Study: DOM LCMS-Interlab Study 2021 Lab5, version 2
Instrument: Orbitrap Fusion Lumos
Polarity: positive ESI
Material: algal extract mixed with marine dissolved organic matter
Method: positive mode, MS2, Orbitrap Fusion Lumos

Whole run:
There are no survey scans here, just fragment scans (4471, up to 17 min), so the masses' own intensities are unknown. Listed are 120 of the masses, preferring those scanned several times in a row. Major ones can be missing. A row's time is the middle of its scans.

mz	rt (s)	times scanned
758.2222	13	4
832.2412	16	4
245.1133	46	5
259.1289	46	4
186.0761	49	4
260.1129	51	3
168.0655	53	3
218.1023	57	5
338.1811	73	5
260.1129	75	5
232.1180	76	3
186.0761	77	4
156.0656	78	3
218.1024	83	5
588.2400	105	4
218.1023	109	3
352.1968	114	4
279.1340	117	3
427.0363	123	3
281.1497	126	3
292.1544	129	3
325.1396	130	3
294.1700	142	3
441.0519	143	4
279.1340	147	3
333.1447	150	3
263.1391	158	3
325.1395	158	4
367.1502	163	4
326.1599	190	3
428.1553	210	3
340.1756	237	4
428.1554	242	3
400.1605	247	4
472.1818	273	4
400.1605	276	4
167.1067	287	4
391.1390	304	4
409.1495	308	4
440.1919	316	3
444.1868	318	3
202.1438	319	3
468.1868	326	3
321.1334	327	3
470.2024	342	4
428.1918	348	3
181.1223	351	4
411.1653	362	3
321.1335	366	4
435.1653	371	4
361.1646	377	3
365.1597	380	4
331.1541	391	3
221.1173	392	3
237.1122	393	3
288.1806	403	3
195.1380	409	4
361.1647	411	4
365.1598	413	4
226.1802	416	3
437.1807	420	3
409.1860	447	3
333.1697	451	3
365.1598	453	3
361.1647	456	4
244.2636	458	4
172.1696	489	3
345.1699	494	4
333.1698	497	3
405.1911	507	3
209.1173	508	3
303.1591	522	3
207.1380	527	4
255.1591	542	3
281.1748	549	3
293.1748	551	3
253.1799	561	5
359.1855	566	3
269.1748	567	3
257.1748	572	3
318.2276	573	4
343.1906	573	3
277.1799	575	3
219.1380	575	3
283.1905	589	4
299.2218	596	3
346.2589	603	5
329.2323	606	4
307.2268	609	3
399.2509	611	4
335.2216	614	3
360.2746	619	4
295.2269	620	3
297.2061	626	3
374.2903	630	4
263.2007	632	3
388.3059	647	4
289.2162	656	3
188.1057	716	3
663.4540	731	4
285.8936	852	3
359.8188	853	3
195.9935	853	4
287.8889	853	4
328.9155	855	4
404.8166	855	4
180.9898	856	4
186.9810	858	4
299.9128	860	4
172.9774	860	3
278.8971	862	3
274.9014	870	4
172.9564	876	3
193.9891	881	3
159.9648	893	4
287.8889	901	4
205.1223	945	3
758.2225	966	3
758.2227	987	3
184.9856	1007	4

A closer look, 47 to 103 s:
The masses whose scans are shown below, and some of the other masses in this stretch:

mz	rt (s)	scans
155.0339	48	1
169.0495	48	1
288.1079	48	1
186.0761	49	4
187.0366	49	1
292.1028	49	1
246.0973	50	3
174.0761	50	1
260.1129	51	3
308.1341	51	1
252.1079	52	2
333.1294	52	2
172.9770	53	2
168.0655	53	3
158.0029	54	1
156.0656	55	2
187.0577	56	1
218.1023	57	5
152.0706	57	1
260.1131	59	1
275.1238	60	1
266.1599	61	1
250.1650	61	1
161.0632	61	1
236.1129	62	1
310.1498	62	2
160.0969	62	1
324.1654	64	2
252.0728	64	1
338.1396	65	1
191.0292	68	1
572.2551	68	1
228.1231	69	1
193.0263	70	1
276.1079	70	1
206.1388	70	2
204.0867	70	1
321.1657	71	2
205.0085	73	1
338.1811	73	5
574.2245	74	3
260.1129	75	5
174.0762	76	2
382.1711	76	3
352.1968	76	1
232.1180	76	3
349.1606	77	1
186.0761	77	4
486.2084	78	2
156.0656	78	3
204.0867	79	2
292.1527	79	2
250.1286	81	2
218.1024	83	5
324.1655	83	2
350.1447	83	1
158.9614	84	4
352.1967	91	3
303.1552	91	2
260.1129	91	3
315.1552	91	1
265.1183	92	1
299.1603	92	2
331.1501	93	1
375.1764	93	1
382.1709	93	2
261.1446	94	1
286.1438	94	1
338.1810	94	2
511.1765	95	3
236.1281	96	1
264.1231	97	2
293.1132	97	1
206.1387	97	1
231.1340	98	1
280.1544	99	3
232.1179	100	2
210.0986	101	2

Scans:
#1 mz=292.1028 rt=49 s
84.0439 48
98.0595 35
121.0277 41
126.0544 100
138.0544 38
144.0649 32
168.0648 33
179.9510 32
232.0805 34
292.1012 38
Ion formula C11H18NO8+; adduct and structure open. Confidence 1.00.
Peaks:
292.1012 C11H18NO8+ precursor
232.0805 C9H14NO6+ loss of C2H4O2
168.0648 C8H10NO3+ loss of C3H8O5
144.0649 C6H10NO3+ loss of C5H8O5
138.0544 C7H8NO2+ loss of C4H10O6
126.0544 C6H8NO2+ loss of C5H10O6
121.0277 C7H5O2+
98.0595 C5H8NO+ loss of C6H10O7
84.0439 C4H6NO+

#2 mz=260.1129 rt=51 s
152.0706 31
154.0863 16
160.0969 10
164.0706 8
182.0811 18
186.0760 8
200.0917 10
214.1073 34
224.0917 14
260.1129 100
Likely formula C11H17NO6 ([M+H]+, ion C11H18NO6+). Confidence 0.97. Likely class: Carboxylic acids and derivatives.
Peaks:
260.1129 C11H18NO6+ precursor
224.0917 C11H14NO4+ loss of 2 H2O
214.1073 C10H16NO4+ loss of CH2O2
200.0917 C9H14NO4+ loss of C2H4O2
186.0760 C8H12NO4+ loss of C3H6O2
182.0811 C9H12NO3+ loss of C2H6O3
164.0706 C9H10NO2+
160.0969 C7H14NO3+ loss of C4H4O3
154.0863 C8H12NO2+ loss of C3H6O4
152.0706 C8H10NO2+ loss of C3H8O4

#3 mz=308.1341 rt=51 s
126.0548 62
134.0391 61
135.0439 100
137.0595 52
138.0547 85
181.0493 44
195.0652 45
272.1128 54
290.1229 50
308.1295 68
Likely formula C12H21NO8 ([M+H]+, ion C12H22NO8+). Confidence 0.92. Likely class: Organooxygen compounds.
Peaks:
290.1229 C12H20NO7+ loss of H2O
272.1128 C12H18NO6+ loss of 2 H2O
195.0652 C10H11O4+
181.0493 C9H9O4+
138.0547 C7H8NO2+
137.0595 C8H9O2+
135.0439 C8H7O2+
126.0548 C6H8NO2+ loss of C6H14O6

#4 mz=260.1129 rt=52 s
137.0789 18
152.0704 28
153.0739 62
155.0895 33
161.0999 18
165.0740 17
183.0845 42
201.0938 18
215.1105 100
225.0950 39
Ion formula C11H18NO6+; adduct and structure open. This scan alone may not settle the call. Some main peaks are unassigned, so the spectrum may be mixed.

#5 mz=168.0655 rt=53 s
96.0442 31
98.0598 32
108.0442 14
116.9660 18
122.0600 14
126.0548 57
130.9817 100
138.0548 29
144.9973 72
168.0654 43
Ion formula C8H10NO3+; adduct and structure open. Possibly formed in the source. Confidence 1.00.
Peaks:
168.0654 C8H10NO3+ precursor
138.0548 C7H8NO2+ loss of CH2O
126.0548 C6H8NO2+ loss of C2H2O
122.0600 C7H8NO+ loss of CH2O2
108.0442 C6H6NO+ loss of C2H4O2
98.0598 C5H8NO+ loss of C3H2O2
96.0442 C5H6NO+ loss of C3H4O2

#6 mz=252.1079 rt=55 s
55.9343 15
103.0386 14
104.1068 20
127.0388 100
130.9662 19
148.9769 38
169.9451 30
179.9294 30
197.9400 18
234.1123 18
Best ion formula, uncertain: C9H18NO7+.

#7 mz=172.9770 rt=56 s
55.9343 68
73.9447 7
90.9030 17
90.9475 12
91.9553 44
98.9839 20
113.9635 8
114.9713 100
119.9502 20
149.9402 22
Likely inorganic or metal-containing ion. Confidence 0.80.

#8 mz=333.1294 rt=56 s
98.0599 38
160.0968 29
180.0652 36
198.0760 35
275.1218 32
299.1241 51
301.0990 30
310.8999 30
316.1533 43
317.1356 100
Best ion formula, uncertain: C13H21N2O8+. This scan alone may not settle the call. Confidence 0.87.
Peaks:
198.0760 C9H12NO4+ loss of C4H9NO4
180.0652 C9H10NO3+ loss of C4H11NO5
160.0968 C7H14NO3+ loss of C6H7NO5
98.0599 C5H8NO+

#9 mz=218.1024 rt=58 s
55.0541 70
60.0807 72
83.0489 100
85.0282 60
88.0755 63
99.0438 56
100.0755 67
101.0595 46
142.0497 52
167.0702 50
Best ion formula, uncertain: C9H16NO5+. Confidence 0.78.
Peaks:
142.0497 C6H8NO3+ loss of C3H8O2
101.0595 C5H9O2+ loss of C4H7NO3
100.0755 C5H10NO+ loss of C4H6O4
99.0438 C5H7O2+ loss of C4H9NO3
88.0755 C4H10NO+ loss of C5H6O4
85.0282 C4H5O2+ loss of C5H11NO3
83.0489 C5H7O+ loss of C4H9NO4
60.0807 C3H10N+ loss of C6H6O5
55.0541 C4H7+ loss of C5H9NO5

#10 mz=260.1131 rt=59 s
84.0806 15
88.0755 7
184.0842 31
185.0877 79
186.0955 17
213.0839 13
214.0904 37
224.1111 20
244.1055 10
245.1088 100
Ion formula C11H18NO6+; adduct and structure open. This scan alone may not settle the call.

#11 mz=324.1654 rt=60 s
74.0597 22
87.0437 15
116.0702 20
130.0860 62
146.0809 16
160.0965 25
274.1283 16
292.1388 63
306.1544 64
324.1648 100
Ion formula C13H26NO8+; adduct and structure open. Confidence 0.97. Likely class: Organooxygen compounds. This scan alone may not settle the call.
Peaks:
324.1648 C13H26NO8+ precursor
306.1544 C13H24NO7+ loss of H2O
292.1388 C12H22NO7+ loss of CH4O
274.1283 C12H20NO6+
160.0965 C7H14NO3+ loss of C6H12O5
146.0809 C6H12NO3+ loss of C7H14O5
130.0860 C6H12NO2+ loss of C7H14O6
116.0702 C5H10NO2+
87.0437 C4H7O2+
74.0597 C3H8NO+

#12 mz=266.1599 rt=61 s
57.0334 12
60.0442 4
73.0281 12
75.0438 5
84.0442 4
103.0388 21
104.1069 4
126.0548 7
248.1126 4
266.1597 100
Best ion formula, uncertain: C11H24NO6+. Confidence 0.80.
Peaks:
266.1597 C11H24NO6+ precursor
126.0548 C6H8NO2+
104.1069 C5H14NO+ loss of C6H10O5
103.0388 C4H7O3+ loss of C7H17NO3
84.0442 C4H6NO+
75.0438 C3H7O2+ loss of C8H17NO4
73.0281 C3H5O2+ loss of C8H19NO4
60.0442 C2H6NO+
57.0334 C3H5O+
Chance of each structure for C11H24NO6 [M]+:
C[N+](C)(C)CCOC1OC(CO)C(O)C(O)C1O: 27%
C[N+](C)(C)CCOCC1OC(O)C(O)C(O)C1O: 4%
other: 69%

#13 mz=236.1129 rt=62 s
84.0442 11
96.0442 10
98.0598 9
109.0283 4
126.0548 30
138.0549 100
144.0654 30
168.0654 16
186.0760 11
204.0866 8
Level 2: Methyl 2-acetamido-2-deoxy-beta-D-glucopyranoside | C9H17NO6 | [M+H]+ | COC1OC(CO)C(O)C(O)C1NC(C)=O Regioisomers cannot be ruled out by MS2. Compound class: Organic oxygen compounds / Organooxygen compounds.
Peaks:
204.0866 C8H14NO5+ HexNAc oxonium
186.0760 C8H12NO4+
168.0654 C8H10NO3+
144.0654 C6H10NO3+ loss of C3H8O3
138.0549 C7H8NO2+
126.0548 C6H8NO2+
96.0442 C5H6NO+
84.0442 C4H6NO+ loss of C5H12O5

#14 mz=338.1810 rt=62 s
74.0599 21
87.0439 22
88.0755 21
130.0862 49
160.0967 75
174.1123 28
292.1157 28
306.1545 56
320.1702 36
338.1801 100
Ion formula C14H28NO8+; adduct and structure open. Confidence 0.99. Likely class: Organooxygen compounds.
Peaks:
338.1801 C14H28NO8+ precursor
320.1702 C14H26NO7+ loss of H2O
306.1545 C13H24NO7+ loss of CH4O
174.1123 C8H16NO3+ loss of C6H12O5
160.0967 C7H14NO3+ loss of C7H14O5
130.0862 C6H12NO2+
88.0755 C4H10NO+
87.0439 C4H7O2+
74.0599 C3H8NO+

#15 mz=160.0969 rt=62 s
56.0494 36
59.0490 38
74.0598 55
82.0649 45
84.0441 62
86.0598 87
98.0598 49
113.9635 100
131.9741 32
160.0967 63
Small ions: 98.0598 C5H8NO+, 86.0598 C4H8NO+, 84.0441 C4H6NO+, 82.0649 C5H8N+, 74.0598 C3H8NO+, 59.0490 C3H7O+, 56.0494 C3H6N+. Often a marker: 84.0441 (glutamate or glutamine fragment); isomers are possible.

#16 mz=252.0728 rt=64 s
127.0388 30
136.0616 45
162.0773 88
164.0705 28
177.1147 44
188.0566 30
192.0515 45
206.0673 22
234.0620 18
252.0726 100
Likely formula C9H9N5O4 ([M+H]+, ion C9H10N5O4+). Confidence 0.99. Likely class: Carboxylic acids and derivatives.
Peaks:
252.0726 C9H10N5O4+ precursor
234.0620 C9H8N5O3+ loss of H2O
206.0673 C8H8N5O2+ loss of CH2O2
192.0515 C7H6N5O2+ loss of C2H4O2
188.0566 C8H6N5O+ loss of CH2O2 + H2O
162.0773 C7H8N5+ loss of C2H2O4
136.0616 C5H6N5+ loss of C4H4O4
127.0388 C6H7O3+ loss of C3H3N5O
Chance of each structure for C9H9N5O4 [M+H]+:
2-(9H-purin-6-ylamino)butanedioic acid, O=C(O)CC(Nc1ncnc2[nH]cnc12)C(=O)O: 16%
other: 84%

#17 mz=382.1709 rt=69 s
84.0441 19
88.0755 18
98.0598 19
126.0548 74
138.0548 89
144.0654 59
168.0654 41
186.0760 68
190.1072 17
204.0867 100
[M+H]+ of C15H27NO10; a weak lead is alpha-Fucp-(1->3)-GlcpNAcOMe, COC1OC(CO)C(O)C(OC2OC(C)C(O)C(O)C2O)C1NC(C)=O or something close to it. Confidence 0.51. Likely class: Organooxygen compounds.
Peaks:
204.0867 C8H14NO5+ loss of C7H14O5
190.1072 C8H16NO4+ loss of C7H12O6
186.0760 C8H12NO4+ loss of C7H16O6
168.0654 C8H10NO3+
144.0654 C6H10NO3+
138.0548 C7H8NO2+
126.0548 C6H8NO2+
98.0598 C5H8NO+
88.0755 C4H10NO+
84.0441 C4H6NO+

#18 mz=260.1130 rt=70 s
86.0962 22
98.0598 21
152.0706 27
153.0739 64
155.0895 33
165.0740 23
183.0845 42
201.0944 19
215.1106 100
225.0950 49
Best ion formula, uncertain: C11H18NO6+. This scan alone may not settle the call. Some main peaks are unassigned, so the spectrum may be mixed.

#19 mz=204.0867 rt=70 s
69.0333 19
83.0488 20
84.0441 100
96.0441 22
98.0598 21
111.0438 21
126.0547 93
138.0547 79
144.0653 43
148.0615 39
[M+H-H2O]+ of C8H15NO6; probably N-acetylglucosamine, CC(=O)NC1C(O)OC(CO)C(O)C1O or a near isomer. Confidence 0.74. Likely class: Organooxygen compounds.
Peaks:
144.0653 C6H10NO3+ loss of C2H4O2
138.0547 C7H8NO2+
126.0547 C6H8NO2+ loss of C2H6O3
111.0438 C6H7O2+ loss of C2H7NO3
98.0598 C5H8NO+ loss of C3H6O4
96.0441 C5H6NO+ loss of C3H8O4
84.0441 C4H6NO+ loss of C4H8O4
83.0488 C5H7O+ loss of C3H7NO4
69.0333 C4H5O+ loss of C4H9NO4
Chance of each structure for C8H15NO6 [M+H-H2O]+:
N-acetylglucosamine, CC(=O)NC1C(O)OC(CO)C(O)C1O: 44%
N-Acetyl-D-Mannosamine, CC(=O)NC(C=O)C(O)C(O)C(O)CO: 5%
other: 51%

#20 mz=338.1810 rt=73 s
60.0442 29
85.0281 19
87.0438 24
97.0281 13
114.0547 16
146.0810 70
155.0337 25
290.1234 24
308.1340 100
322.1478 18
Best ion formula, uncertain: C14H28NO8+. Confidence 0.76.
Peaks:
308.1340 C12H22NO8+ loss of C2H6
290.1234 C12H20NO7+
155.0337 C7H7O4+
146.0810 C6H12NO3+ loss of C8H16O5
114.0547 C5H8NO2+
97.0281 C5H5O2+
87.0438 C4H7O2+
85.0281 C4H5O2+
60.0442 C2H6NO+

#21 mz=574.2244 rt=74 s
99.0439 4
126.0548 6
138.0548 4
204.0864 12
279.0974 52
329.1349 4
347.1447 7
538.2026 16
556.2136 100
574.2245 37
Losses from the precursor: H2O to 556.2136, 2 H2O to 538.2026. Small ions: 126.0548 C6H8NO2+.

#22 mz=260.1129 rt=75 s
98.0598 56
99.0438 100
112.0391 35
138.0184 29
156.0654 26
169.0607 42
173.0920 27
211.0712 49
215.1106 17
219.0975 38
Likely formula C11H17NO6 ([M+H]+, ion C11H18NO6+). Confidence 0.77.
Peaks:
156.0654 C7H10NO3+ loss of C4H8O3
138.0184 C6H4NO3+
112.0391 C5H6NO2+ loss of C6H12O4
99.0438 C5H7O2+ loss of C6H11NO4
98.0598 C5H8NO+ loss of C6H10O5

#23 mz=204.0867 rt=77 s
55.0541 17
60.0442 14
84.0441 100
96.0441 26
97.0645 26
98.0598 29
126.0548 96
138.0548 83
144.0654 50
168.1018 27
[M+H-H2O]+ of C8H15NO6; a weak lead is N-acetylglucosamine, CC(=O)NC1C(O)OC(CO)C(O)C1O or something close to it. Confidence 0.70. Likely class: Organooxygen compounds.
Peaks:
144.0654 C6H10NO3+ loss of C2H4O2
138.0548 C7H8NO2+
126.0548 C6H8NO2+ loss of C2H6O3
98.0598 C5H8NO+ loss of C3H6O4
97.0645 C6H9O+ loss of C2H5NO4
96.0441 C5H6NO+ loss of C3H8O4
84.0441 C4H6NO+ loss of C4H8O4
60.0442 C2H6NO+ loss of C6H8O4
55.0541 C4H7+ loss of C4H7NO5
Chance of each structure:
N-acetylglucosamine, CC(=O)NC1C(O)OC(CO)C(O)C1O as [M+H-H2O]+: 27%
N-Acetyl-D-Mannosamine, CC(=O)NC(C=O)C(O)C(O)C(O)CO as [M+H-H2O]+: 12%
CC(=O)NC1C2OCC(O2)C(O)C1O as [M+H]+: 10%
CC(=O)NC1C(O)C(O)OC(CO)C1O as [M+H-H2O]+: 4%
other: 47%

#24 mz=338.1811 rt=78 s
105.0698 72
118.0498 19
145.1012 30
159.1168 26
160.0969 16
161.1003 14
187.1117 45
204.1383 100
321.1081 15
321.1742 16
Likely formula C14H27NO8 ([M+H]+, ion C14H28NO8+). Confidence 0.91. Likely class: Organooxygen compounds. This scan alone may not settle the call.
Peaks:
204.1383 C13H18NO+
187.1117 C13H15O+
160.0969 C7H14NO3+ loss of C7H14O5
159.1168 C12H15+
145.1012 C11H13+
118.0498 C4H8NO3+
105.0698 C8H9+

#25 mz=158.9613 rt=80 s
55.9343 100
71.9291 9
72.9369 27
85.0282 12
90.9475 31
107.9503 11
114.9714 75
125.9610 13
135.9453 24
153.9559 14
Likely salt cluster ion. Confidence 0.80.

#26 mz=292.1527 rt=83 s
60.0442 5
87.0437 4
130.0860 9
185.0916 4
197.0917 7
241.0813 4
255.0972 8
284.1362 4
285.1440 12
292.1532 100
Small ions: 130.0860 C6H12NO2+, 87.0437 C4H7O2+, 60.0442 C2H6NO+.

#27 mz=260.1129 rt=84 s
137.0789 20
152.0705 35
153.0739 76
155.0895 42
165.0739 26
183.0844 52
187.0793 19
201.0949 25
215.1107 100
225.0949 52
Best ion formula, uncertain: C11H18NO6+. This scan alone may not settle the call. Some main peaks are unassigned, so the spectrum may be mixed.

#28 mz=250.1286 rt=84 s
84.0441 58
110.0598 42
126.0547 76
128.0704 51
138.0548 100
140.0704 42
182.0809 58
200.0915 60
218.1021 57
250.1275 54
Likely formula C10H19NO6 ([M+H]+, ion C10H20NO6+). Confidence 0.90. Likely class: Organooxygen compounds.
Peaks:
250.1275 C10H20NO6+ precursor
218.1021 C9H16NO5+ loss of CH4O
200.0915 C9H14NO4+
182.0809 C9H12NO3+
140.0704 C7H10NO2+
138.0548 C7H8NO2+
128.0704 C6H10NO2+ loss of C4H10O4
126.0547 C6H8NO2+
110.0598 C6H8NO+
84.0441 C4H6NO+ loss of C6H14O5

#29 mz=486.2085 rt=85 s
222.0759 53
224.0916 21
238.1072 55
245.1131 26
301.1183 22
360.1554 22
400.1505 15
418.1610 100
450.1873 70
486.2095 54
Losses from the precursor: 2 H2O to 450.1873. Ranked ion formulas (unconfirmed): C21H32N3O10+ 0.33.

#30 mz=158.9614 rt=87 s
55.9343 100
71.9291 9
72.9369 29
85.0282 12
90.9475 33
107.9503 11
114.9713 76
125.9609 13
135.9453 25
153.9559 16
Likely salt cluster ion. Confidence 0.80.

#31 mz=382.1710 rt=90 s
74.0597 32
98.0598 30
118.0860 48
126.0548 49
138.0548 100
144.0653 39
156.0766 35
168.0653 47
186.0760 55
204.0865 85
[M+H]+ of C15H27NO10; a weak lead is alpha-Fucp-(1->3)-GlcpNAcOMe, COC1OC(CO)C(O)C(OC2OC(C)C(O)C(O)C2O)C1NC(C)=O or something close to it. Confidence 0.50. Likely class: Organooxygen compounds.
Peaks:
204.0865 C8H14NO5+ loss of C7H14O5
186.0760 C8H12NO4+ loss of C7H16O6
168.0653 C8H10NO3+
144.0653 C6H10NO3+
138.0548 C7H8NO2+
126.0548 C6H8NO2+
118.0860 C5H12NO2+
98.0598 C5H8NO+
74.0597 C3H8NO+

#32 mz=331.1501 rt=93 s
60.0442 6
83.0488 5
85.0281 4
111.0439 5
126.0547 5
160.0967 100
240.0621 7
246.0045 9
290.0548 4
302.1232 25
Best ion formula, uncertain: C14H23N2O7+. Confidence 0.57.
Peaks:
302.1232 C13H20NO7+ loss of CH3N
160.0967 C7H14NO3+ loss of C7H9NO4
126.0547 C6H8NO2+
111.0439 C6H7O2+
85.0281 C4H5O2+
83.0488 C5H7O+
60.0442 C2H6NO+

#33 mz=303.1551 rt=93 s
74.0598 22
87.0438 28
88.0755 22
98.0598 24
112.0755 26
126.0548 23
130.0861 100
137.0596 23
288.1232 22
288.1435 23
Likely formula C13H22N2O6 ([M+H]+, ion C13H23N2O6+). Confidence 0.71.
Peaks:
137.0596 C8H9O2+ loss of C5H14N2O4
130.0861 C6H12NO2+ loss of C7H11NO4
126.0548 C6H8NO2+ loss of C7H15NO4
112.0755 C6H10NO+ loss of C7H13NO5
98.0598 C5H8NO+
88.0755 C4H10NO+
87.0438 C4H7O2+
74.0598 C3H8NO+

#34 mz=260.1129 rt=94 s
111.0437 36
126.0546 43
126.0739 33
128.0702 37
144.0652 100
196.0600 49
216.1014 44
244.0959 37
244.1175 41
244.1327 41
Best ion formula, uncertain: C11H18NO6+. Confidence 0.75.
Peaks:
196.0600 C9H10NO4+
144.0652 C6H10NO3+ loss of C5H8O3
128.0702 C6H10NO2+ loss of C5H8O4
126.0546 C6H8NO2+ loss of C5H10O4
111.0437 C6H7O2+ loss of C5H11NO4

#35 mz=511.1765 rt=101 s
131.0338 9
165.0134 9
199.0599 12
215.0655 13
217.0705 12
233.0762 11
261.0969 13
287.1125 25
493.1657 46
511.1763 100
Losses from the precursor: H2O to 493.1657. Ranked ion formulas (unconfirmed): C19H31N2O14+ 0.77; C21H36O10PS+ 0.09. Assuming C19H31N2O14+: assigned ions: 493.1657 C19H29N2O13+, 287.1125 C13H19O7+, 261.0969 C11H17O7+, 233.0762 C8H13N2O6+, 217.0705 C9H13O6+, 215.0655 C8H11N2O5+, 199.0599 C9H11O5+, 165.0134 C3H5N2O6+, 131.0338 C5H7O4+.

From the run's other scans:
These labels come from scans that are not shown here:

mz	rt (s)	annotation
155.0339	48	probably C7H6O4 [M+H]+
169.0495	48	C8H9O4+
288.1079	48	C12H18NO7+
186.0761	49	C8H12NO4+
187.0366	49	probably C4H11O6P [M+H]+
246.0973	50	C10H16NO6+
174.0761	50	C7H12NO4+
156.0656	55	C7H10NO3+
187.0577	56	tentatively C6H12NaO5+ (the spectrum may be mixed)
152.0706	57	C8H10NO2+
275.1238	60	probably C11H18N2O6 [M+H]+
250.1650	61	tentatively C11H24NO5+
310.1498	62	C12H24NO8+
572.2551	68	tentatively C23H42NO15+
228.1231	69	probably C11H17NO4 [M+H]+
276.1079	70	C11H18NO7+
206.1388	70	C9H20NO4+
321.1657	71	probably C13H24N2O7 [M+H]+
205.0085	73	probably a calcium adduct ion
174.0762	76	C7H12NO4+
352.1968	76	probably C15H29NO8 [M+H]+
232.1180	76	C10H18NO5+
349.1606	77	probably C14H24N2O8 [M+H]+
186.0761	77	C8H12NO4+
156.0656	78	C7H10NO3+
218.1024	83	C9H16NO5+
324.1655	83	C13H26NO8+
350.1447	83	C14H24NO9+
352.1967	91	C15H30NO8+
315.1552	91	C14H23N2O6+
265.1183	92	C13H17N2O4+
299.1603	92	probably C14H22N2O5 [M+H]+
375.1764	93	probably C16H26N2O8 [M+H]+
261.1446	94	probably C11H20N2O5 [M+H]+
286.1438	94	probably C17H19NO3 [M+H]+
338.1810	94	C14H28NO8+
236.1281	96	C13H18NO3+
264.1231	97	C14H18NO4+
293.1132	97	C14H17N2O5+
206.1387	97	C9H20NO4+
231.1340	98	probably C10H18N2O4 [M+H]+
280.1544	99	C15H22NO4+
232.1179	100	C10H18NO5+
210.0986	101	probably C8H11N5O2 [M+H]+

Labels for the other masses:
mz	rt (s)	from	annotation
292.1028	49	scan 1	C11H18NO8+
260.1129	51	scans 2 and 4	probably C11H17NO6 [M+H]+
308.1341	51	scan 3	probably C12H21NO8 [M+H]+
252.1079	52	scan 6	tentatively C9H18NO7+
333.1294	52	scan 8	tentatively C13H21N2O8+
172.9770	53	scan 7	probably an inorganic or metal-containing ion
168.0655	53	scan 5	C8H10NO3+
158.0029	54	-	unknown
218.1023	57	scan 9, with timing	probably [M+H-H2O]+ of the molecule that gives 236.1129 (C9H17NO6)
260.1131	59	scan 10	probably C11H18NO6+
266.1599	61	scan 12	tentatively C11H24NO6+
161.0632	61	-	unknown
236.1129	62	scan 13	putatively Methyl 2-acetamido-2-deoxy-beta-D-glucopyranoside, C9H17NO6 [M+H]+
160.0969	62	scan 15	unknown
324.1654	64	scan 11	probably C13H26NO8+
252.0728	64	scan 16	probably C9H9N5O4 [M+H]+
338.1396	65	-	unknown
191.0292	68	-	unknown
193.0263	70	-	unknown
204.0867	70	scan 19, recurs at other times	likely N-acetylglucosamine or an isomer, C8H15NO6 [M+H-H2O]+ (perhaps background, or a peak's tail)
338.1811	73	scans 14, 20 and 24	probably C14H27NO8 [M+H]+
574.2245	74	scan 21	unknown
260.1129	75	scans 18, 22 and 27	probably C11H17NO6 [M+H]+
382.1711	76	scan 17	tentatively alpha-Fucp-(1->3)-GlcpNAcOMe or an isomer, C15H27NO10 [M+H]+
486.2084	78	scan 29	unknown
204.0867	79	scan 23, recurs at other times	tentatively N-acetylglucosamine or an isomer, C8H15NO6 [M+H-H2O]+ (perhaps background, or a peak's tail)
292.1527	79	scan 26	unknown
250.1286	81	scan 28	probably C10H19NO6 [M+H]+
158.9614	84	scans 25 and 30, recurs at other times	probably a salt cluster ion (perhaps background, or a peak's tail)
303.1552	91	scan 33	probably C13H22N2O6 [M+H]+
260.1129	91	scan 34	tentatively C11H18NO6+
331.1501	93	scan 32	tentatively C14H23N2O7+
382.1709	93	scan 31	tentatively alpha-Fucp-(1->3)-GlcpNAcOMe or an isomer, C15H27NO10 [M+H]+
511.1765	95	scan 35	unknown

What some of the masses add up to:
- At 62 s, 2 masses probably come from one molecule, putatively Methyl 2-acetamido-2-deoxy-beta-D-glucopyranoside (C9H17NO6): 236.1129 [M+H]+ and 218.1023 [M+H-H2O]+.